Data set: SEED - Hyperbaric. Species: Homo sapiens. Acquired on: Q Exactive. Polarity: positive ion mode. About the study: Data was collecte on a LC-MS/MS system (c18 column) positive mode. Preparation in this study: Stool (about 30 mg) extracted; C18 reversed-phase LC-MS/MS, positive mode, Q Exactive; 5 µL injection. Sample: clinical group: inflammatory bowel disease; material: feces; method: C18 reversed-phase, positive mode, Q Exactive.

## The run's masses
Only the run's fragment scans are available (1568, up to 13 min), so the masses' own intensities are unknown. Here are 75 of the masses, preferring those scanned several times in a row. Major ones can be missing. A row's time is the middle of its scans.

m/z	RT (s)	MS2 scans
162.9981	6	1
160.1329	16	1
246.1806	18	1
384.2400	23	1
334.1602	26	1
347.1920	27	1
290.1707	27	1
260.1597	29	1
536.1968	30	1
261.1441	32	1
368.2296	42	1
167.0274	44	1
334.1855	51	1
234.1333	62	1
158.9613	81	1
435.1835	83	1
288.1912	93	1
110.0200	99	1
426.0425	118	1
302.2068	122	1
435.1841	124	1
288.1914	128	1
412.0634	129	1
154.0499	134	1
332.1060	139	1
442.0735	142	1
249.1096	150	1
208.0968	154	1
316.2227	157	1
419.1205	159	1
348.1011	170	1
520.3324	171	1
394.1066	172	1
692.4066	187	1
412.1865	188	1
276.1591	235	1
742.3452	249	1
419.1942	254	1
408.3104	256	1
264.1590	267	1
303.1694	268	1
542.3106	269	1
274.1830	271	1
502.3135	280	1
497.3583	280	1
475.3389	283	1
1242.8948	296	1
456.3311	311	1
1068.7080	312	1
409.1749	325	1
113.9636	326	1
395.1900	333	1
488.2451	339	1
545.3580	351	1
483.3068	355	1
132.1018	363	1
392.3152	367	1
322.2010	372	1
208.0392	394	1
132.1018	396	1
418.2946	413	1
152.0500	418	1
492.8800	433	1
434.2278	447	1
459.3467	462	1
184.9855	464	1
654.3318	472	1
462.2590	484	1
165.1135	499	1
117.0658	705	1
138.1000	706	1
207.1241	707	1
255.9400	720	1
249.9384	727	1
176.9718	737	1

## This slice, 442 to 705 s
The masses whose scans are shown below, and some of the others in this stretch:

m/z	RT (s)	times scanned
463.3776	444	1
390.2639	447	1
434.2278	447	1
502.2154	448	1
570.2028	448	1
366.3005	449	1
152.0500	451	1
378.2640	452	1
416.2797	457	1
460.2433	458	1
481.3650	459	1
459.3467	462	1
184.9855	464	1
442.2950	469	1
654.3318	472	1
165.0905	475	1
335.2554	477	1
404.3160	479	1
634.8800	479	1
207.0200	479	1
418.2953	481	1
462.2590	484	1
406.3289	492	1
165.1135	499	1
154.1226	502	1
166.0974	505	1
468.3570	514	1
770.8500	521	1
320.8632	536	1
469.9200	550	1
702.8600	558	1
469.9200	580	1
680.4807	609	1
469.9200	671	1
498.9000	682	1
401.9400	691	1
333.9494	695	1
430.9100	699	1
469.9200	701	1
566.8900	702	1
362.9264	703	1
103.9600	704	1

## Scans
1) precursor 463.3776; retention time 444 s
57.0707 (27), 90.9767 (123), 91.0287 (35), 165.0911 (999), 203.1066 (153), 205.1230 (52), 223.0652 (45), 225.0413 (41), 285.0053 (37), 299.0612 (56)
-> Ion formula probably C29H51O4+. Class: Prenol lipids.
Fragment ions: 165.0911 = C10H13O2+; 203.1066 = C13H15O2+; 205.1230 = C13H17O2+
Ranked candidates for C29H50O4 [M+H]+: Cc1c(C)c2c(c(C)c1O)CCC(C)(CCCC(C)CCCC(C)(O)CCCC(C)(C)O)O2 (0.37); CC1=C(C)C(=O)C(CCC(C)(O)CCCC(C)CCCC(C)CCCC(C)CO)=C(C)C1=O (0.06); CC1=C(C)C(=O)C(CCC(C)(O)CCCC(C)CCCC(C)CCCC(C)(C)O)=C(C)C1=O (0.05); Cc1c(C)c2c(c(C)c1O)CCC(C)(CCCC(C)CC(O)CC(C)CCCC(C)(C)O)O2 (0.05); none of these (0.47)

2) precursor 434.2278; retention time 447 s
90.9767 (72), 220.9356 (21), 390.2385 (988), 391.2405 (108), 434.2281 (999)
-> Precursor loses CO2 to 390.2385. Tentative formulas, best first: C18H38NNaO7P+ 0.51; C24H37NO2PS+ 0.12. Top candidate: [M+Na]+ of C18H38NO7P.

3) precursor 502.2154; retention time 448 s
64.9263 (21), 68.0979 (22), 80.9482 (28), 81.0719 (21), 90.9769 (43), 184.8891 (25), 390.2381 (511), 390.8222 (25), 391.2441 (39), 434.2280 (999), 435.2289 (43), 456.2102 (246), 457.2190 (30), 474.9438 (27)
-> Precursor loses CH2O2 to 456.2102. Tentative formulas, best first: C23H33N3NaO8+ 0.51. Top candidate: [M+Na]+ of C23H33N3O8. If C23H33N3NaO8+: fragment formulas: 456.2102 C22H31N3NaO6+, 434.2280 C22H32N3O6+, 390.2381 C21H32N3O4+.

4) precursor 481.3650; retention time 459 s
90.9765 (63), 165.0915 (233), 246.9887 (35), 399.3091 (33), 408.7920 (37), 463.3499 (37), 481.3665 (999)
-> Low-mass fragments fit 165.0915 C10H13O2+. Tentative formulas, best first: C25H54O6P+ 0.19.

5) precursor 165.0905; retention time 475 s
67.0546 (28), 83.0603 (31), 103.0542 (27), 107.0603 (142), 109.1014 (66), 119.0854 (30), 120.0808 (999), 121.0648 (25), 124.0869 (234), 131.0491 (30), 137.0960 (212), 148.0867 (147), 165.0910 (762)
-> Precursor loses CO to 137.0960. Low-mass fragments fit 148.0867 C8H10N3+, 137.0960 C9H13O+, 124.0869 C6H10N3+, 120.0808 C8H10N+, 109.1014 C8H13+, 107.0603 C6H7N2+.

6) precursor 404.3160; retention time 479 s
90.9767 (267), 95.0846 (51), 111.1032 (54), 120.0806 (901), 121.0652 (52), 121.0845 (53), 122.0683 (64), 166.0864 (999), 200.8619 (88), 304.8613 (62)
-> [M+H]+ of C25H41NO3; probably Phe-C16:0, CCCCCCCCCCCCCCCC(=O)NC(Cc1ccccc1)C(=O)O or a near isomer. Class: Carboxylic acids and derivatives.
Fragment ions: 95.0846 = C7H11+; 120.0806 = C8H10N+; 121.0652 = C8H9O+; 166.0864 = C9H12NO2+

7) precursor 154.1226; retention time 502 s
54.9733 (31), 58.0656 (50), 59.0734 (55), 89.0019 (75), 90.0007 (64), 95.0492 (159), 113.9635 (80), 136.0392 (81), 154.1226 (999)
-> Ion formula C9H16NO+; adduct and structure open.

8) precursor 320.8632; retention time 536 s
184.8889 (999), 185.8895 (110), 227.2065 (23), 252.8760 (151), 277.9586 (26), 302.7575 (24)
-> Likely inorganic or metal-containing ion.

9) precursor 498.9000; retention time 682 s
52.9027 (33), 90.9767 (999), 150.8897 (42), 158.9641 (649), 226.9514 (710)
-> Likely salt cluster ion.

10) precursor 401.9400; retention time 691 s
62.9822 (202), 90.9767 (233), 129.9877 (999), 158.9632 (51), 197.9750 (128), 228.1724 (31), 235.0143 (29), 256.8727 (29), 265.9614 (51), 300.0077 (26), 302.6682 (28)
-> Likely inorganic or metal-containing ion.

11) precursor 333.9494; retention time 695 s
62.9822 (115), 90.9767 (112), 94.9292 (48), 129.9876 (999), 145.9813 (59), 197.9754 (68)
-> Likely inorganic or metal-containing ion.

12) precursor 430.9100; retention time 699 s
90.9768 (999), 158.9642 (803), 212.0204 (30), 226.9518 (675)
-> Likely salt cluster ion.

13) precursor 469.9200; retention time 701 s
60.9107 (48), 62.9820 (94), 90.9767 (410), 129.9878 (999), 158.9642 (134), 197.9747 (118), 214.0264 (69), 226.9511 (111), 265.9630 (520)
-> Likely inorganic or metal-containing ion.

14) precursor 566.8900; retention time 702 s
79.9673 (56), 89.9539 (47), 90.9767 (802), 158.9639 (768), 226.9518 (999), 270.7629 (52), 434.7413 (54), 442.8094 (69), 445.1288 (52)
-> Likely salt cluster ion.

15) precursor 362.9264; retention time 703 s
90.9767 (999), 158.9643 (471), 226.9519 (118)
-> Likely salt cluster ion.

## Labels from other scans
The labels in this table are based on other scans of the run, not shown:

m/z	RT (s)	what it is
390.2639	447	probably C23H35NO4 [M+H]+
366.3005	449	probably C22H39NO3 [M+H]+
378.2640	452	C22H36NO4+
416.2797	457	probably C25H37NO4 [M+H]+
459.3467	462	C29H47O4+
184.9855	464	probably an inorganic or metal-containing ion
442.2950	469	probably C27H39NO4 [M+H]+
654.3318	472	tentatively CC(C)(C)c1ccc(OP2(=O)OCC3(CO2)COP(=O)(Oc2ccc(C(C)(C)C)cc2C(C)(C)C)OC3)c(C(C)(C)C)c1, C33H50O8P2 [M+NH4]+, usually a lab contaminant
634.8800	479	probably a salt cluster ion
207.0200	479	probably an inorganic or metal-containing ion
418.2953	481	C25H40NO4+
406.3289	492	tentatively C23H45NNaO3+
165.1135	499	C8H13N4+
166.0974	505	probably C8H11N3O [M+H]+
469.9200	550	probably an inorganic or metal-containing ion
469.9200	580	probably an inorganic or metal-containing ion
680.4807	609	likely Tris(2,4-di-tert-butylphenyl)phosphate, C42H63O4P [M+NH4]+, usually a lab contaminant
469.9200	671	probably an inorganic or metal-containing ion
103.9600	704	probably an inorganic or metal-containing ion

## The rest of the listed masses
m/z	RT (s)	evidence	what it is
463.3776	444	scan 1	tentatively C29H51O4+
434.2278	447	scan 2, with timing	probably [M+2Na-H]+ of the molecule that gives 390.2639 (C23H35NO4)
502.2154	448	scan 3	unknown
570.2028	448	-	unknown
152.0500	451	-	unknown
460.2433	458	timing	probably [M+2Na-H]+ of the molecule that gives 416.2797 (C25H37NO4)
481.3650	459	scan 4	unknown
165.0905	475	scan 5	unknown
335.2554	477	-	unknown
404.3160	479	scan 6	likely Phe-C16:0 or an isomer, C25H41NO3 [M+H]+
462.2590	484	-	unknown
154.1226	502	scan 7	probably C9H16NO+
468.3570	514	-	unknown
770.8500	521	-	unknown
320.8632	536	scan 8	probably an inorganic or metal-containing ion
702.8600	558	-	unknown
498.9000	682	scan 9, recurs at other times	probably a salt cluster ion (perhaps background, or a peak's tail)
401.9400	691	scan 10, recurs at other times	probably an inorganic or metal-containing ion (perhaps background, or a peak's tail)
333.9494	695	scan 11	probably an inorganic or metal-containing ion
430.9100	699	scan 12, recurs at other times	probably a salt cluster ion (perhaps background, or a peak's tail)
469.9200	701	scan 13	probably an inorganic or metal-containing ion
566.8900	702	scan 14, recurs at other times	probably a salt cluster ion (perhaps background, or a peak's tail)
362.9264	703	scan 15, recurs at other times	probably a salt cluster ion (perhaps background, or a peak's tail)

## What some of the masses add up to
- At 447 s, 2 masses probably come from one molecule, C23H35NO4: 390.2639 [M+H]+ and 434.2278 [M+2Na-H]+.
- At 457 s, 2 masses probably come from one molecule, C25H37NO4: 416.2797 [M+H]+ and 460.2433 [M+2Na-H]+.